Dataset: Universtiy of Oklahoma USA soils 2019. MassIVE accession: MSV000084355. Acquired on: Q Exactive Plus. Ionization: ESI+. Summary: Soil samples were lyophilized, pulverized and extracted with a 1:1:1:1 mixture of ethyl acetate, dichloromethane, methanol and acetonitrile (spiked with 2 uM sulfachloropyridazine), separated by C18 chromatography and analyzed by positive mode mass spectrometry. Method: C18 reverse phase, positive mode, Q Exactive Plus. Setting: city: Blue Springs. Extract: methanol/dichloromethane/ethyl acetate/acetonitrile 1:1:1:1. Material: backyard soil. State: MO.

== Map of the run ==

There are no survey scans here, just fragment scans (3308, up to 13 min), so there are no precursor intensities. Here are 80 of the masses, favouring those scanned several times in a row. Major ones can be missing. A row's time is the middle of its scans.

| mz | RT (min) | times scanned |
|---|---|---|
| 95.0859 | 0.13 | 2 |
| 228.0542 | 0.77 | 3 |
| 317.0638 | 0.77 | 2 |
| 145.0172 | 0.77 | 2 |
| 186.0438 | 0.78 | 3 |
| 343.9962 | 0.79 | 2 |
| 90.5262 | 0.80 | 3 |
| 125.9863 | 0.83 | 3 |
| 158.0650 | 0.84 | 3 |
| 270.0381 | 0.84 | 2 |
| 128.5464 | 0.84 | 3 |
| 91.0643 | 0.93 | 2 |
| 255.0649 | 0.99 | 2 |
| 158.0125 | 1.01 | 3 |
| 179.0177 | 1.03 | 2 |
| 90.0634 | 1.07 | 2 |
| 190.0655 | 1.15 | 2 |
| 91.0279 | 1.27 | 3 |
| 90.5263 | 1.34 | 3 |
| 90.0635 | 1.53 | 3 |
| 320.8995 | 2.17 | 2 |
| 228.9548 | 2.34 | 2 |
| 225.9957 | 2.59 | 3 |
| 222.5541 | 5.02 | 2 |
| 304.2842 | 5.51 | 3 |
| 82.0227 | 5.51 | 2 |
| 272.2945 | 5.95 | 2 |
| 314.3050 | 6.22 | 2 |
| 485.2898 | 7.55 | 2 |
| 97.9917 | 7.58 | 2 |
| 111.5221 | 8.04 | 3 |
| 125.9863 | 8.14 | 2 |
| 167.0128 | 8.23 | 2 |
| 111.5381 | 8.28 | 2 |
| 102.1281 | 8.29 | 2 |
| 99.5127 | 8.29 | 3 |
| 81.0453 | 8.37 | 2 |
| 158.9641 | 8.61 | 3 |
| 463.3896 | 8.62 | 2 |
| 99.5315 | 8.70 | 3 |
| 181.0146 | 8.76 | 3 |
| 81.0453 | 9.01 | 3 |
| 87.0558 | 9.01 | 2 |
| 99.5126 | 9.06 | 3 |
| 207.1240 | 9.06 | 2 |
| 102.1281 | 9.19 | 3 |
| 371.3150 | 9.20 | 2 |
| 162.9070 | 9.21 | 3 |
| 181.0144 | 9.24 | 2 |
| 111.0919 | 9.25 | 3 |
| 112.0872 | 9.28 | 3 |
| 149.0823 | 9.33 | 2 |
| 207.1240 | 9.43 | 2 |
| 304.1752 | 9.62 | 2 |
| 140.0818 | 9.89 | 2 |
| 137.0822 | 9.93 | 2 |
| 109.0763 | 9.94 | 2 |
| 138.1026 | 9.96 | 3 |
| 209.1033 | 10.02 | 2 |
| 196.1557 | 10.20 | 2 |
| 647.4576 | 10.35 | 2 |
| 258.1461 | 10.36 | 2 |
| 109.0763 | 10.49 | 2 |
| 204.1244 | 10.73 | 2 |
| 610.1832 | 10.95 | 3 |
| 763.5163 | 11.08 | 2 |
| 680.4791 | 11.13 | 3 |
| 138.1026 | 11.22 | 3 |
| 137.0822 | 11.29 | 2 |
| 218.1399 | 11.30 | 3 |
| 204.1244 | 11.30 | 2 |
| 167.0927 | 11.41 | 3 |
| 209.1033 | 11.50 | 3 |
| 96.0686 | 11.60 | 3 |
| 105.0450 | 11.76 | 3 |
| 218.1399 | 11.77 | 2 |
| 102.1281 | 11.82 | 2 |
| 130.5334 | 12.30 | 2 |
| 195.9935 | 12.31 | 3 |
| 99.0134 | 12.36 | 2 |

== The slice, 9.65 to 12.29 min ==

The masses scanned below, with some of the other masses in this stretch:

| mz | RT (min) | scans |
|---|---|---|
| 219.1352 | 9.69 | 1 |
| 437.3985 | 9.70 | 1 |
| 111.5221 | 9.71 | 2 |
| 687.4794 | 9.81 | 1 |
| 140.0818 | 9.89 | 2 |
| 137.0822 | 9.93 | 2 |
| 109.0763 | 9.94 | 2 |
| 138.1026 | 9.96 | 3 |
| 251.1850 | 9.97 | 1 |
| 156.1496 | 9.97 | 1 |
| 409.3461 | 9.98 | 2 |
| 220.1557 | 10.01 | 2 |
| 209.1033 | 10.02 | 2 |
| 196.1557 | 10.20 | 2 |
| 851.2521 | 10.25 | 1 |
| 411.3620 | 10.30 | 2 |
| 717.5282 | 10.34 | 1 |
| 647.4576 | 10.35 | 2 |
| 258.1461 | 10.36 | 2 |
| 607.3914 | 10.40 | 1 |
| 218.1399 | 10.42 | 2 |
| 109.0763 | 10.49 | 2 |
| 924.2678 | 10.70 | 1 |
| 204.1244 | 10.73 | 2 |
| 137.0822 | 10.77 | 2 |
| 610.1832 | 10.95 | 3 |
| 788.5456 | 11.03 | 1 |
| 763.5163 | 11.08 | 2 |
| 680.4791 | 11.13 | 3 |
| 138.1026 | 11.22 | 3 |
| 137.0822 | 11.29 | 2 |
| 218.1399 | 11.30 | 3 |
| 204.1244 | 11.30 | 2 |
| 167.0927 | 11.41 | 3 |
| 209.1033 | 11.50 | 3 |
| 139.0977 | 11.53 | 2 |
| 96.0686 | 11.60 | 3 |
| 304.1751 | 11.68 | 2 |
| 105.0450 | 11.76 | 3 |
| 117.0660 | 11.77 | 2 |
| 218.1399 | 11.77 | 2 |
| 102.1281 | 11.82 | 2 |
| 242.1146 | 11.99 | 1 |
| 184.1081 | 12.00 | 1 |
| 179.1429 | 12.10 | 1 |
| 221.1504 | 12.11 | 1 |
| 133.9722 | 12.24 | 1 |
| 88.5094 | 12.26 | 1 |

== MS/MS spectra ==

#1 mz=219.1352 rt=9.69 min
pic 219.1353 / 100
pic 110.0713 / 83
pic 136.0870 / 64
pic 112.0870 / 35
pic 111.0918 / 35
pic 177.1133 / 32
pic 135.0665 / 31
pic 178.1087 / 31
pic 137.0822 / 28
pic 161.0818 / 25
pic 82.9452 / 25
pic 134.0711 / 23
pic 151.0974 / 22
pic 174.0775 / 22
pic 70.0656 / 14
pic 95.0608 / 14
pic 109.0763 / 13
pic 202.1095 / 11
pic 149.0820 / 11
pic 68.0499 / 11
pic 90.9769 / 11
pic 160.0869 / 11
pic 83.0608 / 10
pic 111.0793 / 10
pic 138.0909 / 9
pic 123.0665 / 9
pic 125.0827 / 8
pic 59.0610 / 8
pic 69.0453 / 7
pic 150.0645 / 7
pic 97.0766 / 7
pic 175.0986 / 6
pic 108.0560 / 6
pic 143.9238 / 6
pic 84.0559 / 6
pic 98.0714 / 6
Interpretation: Tentative composition C10H15N6+. Confidence 0.74.
Peaks:
- 219.1353 = precursor
- 202.1095 = C10H12N5+ loss of NH3
- 178.1087 = C8H12N5+ loss of C2H3N
- 175.0986 = C9H11N4+ loss of CH4N2
- 174.0775 = C8H8N5+ loss of C2H7N
- 161.0818 = C8H9N4+ loss of C2H6N2
- 160.0869 = C9H10N3+ loss of CH5N3
- 151.0974 = C7H11N4+ loss of C3H4N2
- 149.0820 = C7H9N4+ loss of C3H6N2
- 137.0822 = C6H9N4+ loss of C4H6N2
- 136.0870 = C7H10N3+ loss of C3H5N3
- 135.0665 = C6H7N4+ loss of C4H8N2
- 134.0711 = C7H8N3+ loss of C3H7N3
- 125.0827 = C5H9N4+ loss of C5H6N2
- 123.0665 = C5H7N4+ loss of C5H8N2
- 112.0870 = C5H10N3+
- 111.0918 = C6H11N2+
- 110.0713 = C5H8N3+
- 109.0763 = C6H9N2+
- 108.0560 = C5H6N3+
- 98.0714 = C4H8N3+
- 97.0766 = C5H9N2+
- 95.0608 = C5H7N2+
- 84.0559 = C3H6N3+
- 83.0608 = C4H7N2+
- 70.0656 = C4H8N+
- 69.0453 = C3H5N2+
- 68.0499 = C4H6N+
- 59.0610 = C2H7N2+

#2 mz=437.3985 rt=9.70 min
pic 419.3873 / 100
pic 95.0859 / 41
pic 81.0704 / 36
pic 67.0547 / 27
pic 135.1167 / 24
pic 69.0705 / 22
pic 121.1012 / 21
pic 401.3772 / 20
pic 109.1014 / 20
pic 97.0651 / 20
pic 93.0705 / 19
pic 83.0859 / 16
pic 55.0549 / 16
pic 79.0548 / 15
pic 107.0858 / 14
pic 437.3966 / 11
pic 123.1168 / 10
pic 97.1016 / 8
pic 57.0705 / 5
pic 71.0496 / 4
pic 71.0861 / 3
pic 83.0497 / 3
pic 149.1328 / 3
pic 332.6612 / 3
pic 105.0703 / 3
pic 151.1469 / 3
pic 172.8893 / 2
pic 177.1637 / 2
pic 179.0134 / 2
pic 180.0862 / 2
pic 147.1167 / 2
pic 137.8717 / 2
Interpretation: The ion is C28H53O3+. Confidence 0.97. Likely class: Fatty Acyls.
Peaks:
- 437.3966 = precursor
- 401.3772 = C28H49O+ loss of 2 H2O
- 135.1167 = C10H15+
- 123.1168 = C9H15+
- 121.1012 = C9H13+
- 109.1014 = C8H13+
- 107.0858 = C8H11+
- 97.1016 = C7H13+
- 97.0651 = C6H9O+
- 95.0859 = C7H11+
- 93.0705 = C7H9+
- 83.0859 = C6H11+
- 81.0704 = C6H9+
- 79.0548 = C6H7+
- 69.0705 = C5H9+
- 67.0547 = C5H7+
- 57.0705 = C4H9+
- 55.0549 = C4H7+

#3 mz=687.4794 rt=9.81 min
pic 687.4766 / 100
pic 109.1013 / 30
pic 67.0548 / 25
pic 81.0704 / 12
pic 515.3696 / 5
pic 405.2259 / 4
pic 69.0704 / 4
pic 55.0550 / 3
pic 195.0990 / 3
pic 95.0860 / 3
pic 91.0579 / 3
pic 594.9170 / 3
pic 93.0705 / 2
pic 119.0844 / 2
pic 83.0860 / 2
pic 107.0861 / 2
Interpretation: Fragments with one fitting formula: 109.1013 C8H13+, 107.0861 C8H11+, 95.0860 C7H11+, 93.0705 C7H9+, 83.0860 C6H11+, 81.0704 C6H9+, 69.0704 C5H9+, 67.0548 C5H7+, 55.0550 C4H7+. Tentative formulas, best first: C39H68NaO8+ 0.32. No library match.

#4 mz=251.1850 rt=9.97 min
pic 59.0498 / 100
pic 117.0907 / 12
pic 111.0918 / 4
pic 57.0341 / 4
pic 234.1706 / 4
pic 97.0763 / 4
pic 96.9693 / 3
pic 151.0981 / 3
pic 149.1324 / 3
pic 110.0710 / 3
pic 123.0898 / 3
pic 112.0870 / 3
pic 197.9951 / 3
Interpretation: Tentatively Tetrapropylene glycol, CC(O)COC(C)COC(C)COC(C)CO (C12H26O5, [M+H]+). Confidence 0.51. Likely class: Organooxygen compounds.
Possible structures for C12H26O5 [M+H]+ (probability):
- Tetrapropylene glycol, CC(O)COC(C)COC(C)COC(C)CO: 0.51
- CC(O)COCC(C)OC(C)COCC(C)O: 0.07
- 1-[2-[2-(2-hydroxypropoxy)propoxy]propoxy]propan-2-ol, CC(O)COCC(C)OCC(C)OCC(C)O: 0.06
- 3-[3-[3-(3-hydroxypropoxy)propoxy]propoxy]propan-1-ol, OCCCOCCCOCCCOCCCO: 0.04
- none of these: 0.32
Peaks:
- 117.0907 = C6H13O2+
- 59.0498 = C3H7O+
- 57.0341 = C3H5O+

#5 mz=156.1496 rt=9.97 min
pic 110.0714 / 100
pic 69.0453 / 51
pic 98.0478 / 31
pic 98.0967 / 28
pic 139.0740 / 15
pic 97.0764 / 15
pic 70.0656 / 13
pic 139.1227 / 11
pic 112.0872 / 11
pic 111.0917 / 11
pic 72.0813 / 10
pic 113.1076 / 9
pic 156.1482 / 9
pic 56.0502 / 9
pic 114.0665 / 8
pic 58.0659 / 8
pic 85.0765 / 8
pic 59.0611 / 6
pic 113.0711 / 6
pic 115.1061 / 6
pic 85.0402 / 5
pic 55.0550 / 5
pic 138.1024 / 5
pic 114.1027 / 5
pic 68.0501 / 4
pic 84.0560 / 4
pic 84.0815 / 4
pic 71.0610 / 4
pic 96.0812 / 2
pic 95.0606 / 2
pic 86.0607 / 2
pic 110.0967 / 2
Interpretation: Likely formula C8H17N3 ([M+H]+, ion C8H18N3+). Confidence 0.81.
Peaks:
- 156.1482 = precursor
- 139.1227 = C8H15N2+ loss of NH3
- 114.1027 = C5H12N3+ loss of C3H6
- 113.1076 = C6H13N2+ loss of C2H5N
- 112.0872 = C5H10N3+ loss of C3H8
- 111.0917 = C6H11N2+ loss of C2H7N
- 98.0967 = C6H12N+ loss of C2H6N2
- 97.0764 = C5H9N2+ loss of C3H9N
- 85.0765 = C4H9N2+ loss of C4H9N
- 72.0813 = C4H10N+ loss of C4H8N2
- 70.0656 = C4H8N+ loss of C4H10N2
- 69.0453 = C3H5N2+ loss of C5H13N
- 68.0501 = C4H6N+ loss of C4H12N2
- 59.0611 = C2H7N2+ loss of C6H11N
- 58.0659 = C3H8N+ loss of C5H10N2
- 56.0502 = C3H6N+
- 55.0550 = C4H7+

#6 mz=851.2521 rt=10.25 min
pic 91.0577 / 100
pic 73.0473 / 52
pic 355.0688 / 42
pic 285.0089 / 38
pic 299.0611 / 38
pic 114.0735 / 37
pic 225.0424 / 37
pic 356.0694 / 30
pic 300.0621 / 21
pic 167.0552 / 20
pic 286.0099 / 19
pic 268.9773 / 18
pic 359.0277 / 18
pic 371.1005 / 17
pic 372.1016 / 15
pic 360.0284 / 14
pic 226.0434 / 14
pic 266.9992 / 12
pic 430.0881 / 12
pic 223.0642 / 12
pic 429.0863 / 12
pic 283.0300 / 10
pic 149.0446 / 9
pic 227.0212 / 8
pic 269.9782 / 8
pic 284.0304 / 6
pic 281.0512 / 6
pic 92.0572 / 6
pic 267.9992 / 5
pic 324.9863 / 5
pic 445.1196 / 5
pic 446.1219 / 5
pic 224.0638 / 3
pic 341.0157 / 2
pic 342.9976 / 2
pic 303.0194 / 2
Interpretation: Reads as siloxane background ion. Confidence 0.95.

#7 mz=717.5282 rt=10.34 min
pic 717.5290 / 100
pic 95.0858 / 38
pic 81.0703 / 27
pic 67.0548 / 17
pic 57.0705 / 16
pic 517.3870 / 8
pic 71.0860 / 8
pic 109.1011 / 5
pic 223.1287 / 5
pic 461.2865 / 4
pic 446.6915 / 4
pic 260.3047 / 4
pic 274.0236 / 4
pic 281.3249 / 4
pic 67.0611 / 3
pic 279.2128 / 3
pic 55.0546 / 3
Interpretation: Tentative composition C41H74NaO8+.
Peaks:
- 717.5290 = precursor
- 517.3870 = C30H54NaO5+
- 461.2865 = C25H42NaO6+
- 109.1011 = C8H13+
- 95.0858 = C7H11+
- 81.0703 = C6H9+
- 71.0860 = C5H11+
- 67.0548 = C5H7+
- 57.0705 = C4H9+
- 55.0546 = C4H7+

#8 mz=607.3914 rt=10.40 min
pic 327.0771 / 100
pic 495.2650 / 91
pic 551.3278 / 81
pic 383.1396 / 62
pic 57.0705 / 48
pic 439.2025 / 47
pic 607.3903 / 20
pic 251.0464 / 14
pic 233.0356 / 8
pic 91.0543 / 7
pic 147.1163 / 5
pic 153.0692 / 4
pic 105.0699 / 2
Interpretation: Likely formula C38H55O4P ([M+H]+, ion C38H56O4P+). Confidence 0.97. Likely class: Organic phosphoric acids and derivatives.
Possible structures for C38H55O4P [M+H]+ (probability):
- CC(C)(C)c1ccc(OP(=O)(Oc2ccc(C(C)(C)C)cc2C(C)(C)C)Oc2ccc(C(C)(C)C)cc2C(C)(C)C)cc1 (in silico): 0.15
- (2-tert-butylphenyl) bis(2,4-ditert-butylphenyl) phosphate, CC(C)(C)c1ccc(OP(=O)(Oc2ccccc2C(C)(C)C)Oc2ccc(C(C)(C)C)cc2C(C)(C)C)c(C(C)(C)C)c1: 0.14
- none of these: 0.71
Peaks:
- 607.3903 = precursor
- 551.3278 = C34H48O4P+ loss of C4H8
- 495.2650 = C30H40O4P+
- 439.2025 = C26H32O4P+
- 251.0464 = C12H12O4P+
- 147.1163 = C11H15+
- 91.0543 = C7H7+
- 57.0705 = C4H9+

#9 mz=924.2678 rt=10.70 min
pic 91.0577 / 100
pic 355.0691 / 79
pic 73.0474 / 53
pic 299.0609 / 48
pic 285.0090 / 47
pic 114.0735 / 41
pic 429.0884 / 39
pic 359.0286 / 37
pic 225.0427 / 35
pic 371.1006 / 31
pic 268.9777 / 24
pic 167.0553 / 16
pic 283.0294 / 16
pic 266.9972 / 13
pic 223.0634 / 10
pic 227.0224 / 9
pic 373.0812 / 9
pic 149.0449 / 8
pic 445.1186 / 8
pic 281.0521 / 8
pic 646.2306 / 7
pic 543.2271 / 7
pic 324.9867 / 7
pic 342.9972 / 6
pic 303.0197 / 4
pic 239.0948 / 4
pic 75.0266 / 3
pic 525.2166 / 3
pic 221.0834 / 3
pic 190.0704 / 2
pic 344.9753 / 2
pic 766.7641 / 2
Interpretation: Reads as siloxane background ion. Confidence 0.95.

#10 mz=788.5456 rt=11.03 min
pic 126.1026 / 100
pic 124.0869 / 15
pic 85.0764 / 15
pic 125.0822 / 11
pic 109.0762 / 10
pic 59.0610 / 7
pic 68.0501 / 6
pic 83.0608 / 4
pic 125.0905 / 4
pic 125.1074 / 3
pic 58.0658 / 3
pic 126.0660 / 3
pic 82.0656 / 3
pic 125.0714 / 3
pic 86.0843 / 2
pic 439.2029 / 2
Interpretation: Fragments with one fitting formula: 126.1026 C6H12N3+, 125.0822 C5H9N4+, 124.0869 C6H10N3+, 109.0762 C6H9N2+, 85.0764 C4H9N2+, 68.0501 C4H6N+, 59.0610 C2H7N2+. No formula scored well. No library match.

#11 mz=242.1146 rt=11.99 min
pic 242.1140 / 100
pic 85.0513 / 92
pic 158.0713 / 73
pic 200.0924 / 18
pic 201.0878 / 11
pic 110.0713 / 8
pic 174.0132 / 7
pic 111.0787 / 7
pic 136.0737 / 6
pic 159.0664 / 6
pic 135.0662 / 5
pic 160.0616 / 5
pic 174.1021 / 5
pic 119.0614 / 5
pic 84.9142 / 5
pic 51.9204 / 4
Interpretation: Tentative composition C11H12N7+. Confidence 0.64.
Peaks:
- 242.1140 = precursor
- 160.0616 = C7H6N5+ loss of C4H6N2
- 159.0664 = C8H7N4+ loss of C3H5N3
- 158.0713 = C9H8N3+ loss of C2H4N4
- 135.0662 = C6H7N4+
- 119.0614 = C7H7N2+
- 110.0713 = C5H8N3+

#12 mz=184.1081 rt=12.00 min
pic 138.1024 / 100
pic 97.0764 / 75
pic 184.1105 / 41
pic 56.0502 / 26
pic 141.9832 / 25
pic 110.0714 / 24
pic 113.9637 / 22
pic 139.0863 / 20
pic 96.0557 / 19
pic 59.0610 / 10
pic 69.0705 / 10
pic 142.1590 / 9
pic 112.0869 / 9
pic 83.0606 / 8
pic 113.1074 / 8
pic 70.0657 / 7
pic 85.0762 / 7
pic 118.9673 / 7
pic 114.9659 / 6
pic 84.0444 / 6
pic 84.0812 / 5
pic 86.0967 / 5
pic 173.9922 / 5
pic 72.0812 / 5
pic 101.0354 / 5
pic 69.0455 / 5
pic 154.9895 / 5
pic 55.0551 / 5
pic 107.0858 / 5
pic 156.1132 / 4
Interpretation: Likely formula C8H13N3O2 ([M+H]+, ion C8H14N3O2+). Confidence 0.81. Likely class: Carboxylic acids and derivatives.
Peaks:
- 184.1105 = precursor
- 156.1132 = C7H14N3O+ loss of CO
- 139.0863 = C7H11N2O+ loss of CH3NO
- 138.1024 = C7H12N3+ loss of CH2O2
- 113.1074 = C6H13N2+ loss of C2HNO2
- 112.0869 = C5H10N3+ loss of C3H4O2
- 110.0714 = C5H8N3+ loss of C3H6O2
- 101.0354 = C3H5N2O2+ loss of C5H9N
- 97.0764 = C5H9N2+ loss of C3H5NO2
- 96.0557 = C4H6N3+ loss of C4H8O2
- 86.0967 = C5H12N+ loss of C3H2N2O2
- 85.0762 = C4H9N2+ loss of C4H5NO2
- 84.0812 = C5H10N+
- 84.0444 = C4H6NO+
- 83.0606 = C4H7N2+
- 72.0812 = C4H10N+
- 70.0657 = C4H8N+
- 69.0705 = C5H9+
- 69.0455 = C3H5N2+
- 59.0610 = C2H7N2+
- 56.0502 = C3H6N+
- 55.0551 = C4H7+

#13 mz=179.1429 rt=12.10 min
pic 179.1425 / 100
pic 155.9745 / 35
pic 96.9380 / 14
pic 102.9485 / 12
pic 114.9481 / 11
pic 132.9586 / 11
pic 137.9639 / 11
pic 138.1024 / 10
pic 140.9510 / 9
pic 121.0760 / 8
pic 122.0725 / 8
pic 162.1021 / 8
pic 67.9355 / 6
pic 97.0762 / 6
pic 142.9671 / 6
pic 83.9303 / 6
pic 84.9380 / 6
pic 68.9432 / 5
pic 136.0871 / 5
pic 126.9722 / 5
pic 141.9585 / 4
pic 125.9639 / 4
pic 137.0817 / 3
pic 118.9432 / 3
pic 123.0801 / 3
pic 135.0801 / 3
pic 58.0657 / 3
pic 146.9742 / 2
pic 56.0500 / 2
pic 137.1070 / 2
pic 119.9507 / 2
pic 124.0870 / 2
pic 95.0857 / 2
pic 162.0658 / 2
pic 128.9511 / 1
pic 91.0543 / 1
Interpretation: Tentative composition C12H19O+. The call may need more than this one scan.

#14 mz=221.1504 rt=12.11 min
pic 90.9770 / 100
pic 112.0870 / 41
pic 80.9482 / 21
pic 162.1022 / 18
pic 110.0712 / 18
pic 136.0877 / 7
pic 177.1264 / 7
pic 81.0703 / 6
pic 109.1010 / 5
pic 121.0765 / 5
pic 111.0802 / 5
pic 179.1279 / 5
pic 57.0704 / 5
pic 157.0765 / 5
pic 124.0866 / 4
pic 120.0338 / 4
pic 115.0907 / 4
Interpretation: Tentative composition C10H17N6+. This scan alone may not settle the call.

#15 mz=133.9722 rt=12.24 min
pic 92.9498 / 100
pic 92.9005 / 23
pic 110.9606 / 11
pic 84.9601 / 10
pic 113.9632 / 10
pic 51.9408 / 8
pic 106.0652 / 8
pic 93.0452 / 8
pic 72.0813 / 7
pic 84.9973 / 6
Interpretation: Reads as inorganic or metal-containing ion. Confidence 0.80.

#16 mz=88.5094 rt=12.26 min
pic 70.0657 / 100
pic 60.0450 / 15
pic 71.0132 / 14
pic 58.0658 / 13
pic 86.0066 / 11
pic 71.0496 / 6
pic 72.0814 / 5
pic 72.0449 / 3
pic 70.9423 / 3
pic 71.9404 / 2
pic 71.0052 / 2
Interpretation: No formula scored well. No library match.

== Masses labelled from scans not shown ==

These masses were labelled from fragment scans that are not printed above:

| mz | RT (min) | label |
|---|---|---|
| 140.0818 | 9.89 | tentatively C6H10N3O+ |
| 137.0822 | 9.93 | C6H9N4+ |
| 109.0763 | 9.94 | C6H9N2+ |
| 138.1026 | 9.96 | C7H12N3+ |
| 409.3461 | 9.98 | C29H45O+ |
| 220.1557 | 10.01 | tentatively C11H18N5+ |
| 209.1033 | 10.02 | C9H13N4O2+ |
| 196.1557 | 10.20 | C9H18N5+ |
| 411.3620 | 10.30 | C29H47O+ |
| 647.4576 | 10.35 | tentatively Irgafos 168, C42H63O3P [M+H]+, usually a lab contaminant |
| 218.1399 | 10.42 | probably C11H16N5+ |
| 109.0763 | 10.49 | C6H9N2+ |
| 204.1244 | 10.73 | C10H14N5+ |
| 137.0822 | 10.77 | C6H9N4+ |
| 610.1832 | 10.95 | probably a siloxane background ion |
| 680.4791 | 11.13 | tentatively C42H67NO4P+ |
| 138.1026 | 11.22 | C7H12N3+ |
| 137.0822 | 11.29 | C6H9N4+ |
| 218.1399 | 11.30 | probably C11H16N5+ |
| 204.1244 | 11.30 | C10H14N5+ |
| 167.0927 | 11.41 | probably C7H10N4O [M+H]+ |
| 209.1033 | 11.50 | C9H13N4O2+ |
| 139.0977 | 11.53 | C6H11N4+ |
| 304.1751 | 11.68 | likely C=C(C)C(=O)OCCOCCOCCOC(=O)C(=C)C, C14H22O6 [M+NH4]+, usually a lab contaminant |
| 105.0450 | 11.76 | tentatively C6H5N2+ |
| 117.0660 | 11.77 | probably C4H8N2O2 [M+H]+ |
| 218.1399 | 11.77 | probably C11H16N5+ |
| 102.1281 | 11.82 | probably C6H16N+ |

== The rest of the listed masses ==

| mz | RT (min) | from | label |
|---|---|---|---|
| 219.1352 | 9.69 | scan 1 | tentatively C10H15N6+ |
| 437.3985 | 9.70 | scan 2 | C28H53O3+ |
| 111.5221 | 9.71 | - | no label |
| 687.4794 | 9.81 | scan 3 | no label |
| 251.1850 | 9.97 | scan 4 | tentatively Tetrapropylene glycol, C12H26O5 [M+H]+, usually a lab contaminant |
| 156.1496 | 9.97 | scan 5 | probably C8H17N3 [M+H]+ |
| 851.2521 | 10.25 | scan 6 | probably a siloxane background ion |
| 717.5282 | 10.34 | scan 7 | tentatively C41H74NaO8+ |
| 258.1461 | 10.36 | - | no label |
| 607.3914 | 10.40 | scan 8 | probably C38H55O4P [M+H]+ |
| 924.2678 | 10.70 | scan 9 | probably a siloxane background ion |
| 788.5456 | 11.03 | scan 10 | no label |
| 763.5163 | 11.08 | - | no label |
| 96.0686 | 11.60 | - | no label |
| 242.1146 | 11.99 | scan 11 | tentatively C11H12N7+ |
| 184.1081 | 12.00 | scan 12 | probably C8H13N3O2 [M+H]+ |
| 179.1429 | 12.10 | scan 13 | tentatively C12H19O+ |
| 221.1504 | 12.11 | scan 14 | tentatively C10H17N6+ |
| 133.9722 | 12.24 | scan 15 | probably an inorganic or metal-containing ion |
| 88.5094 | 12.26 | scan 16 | no label |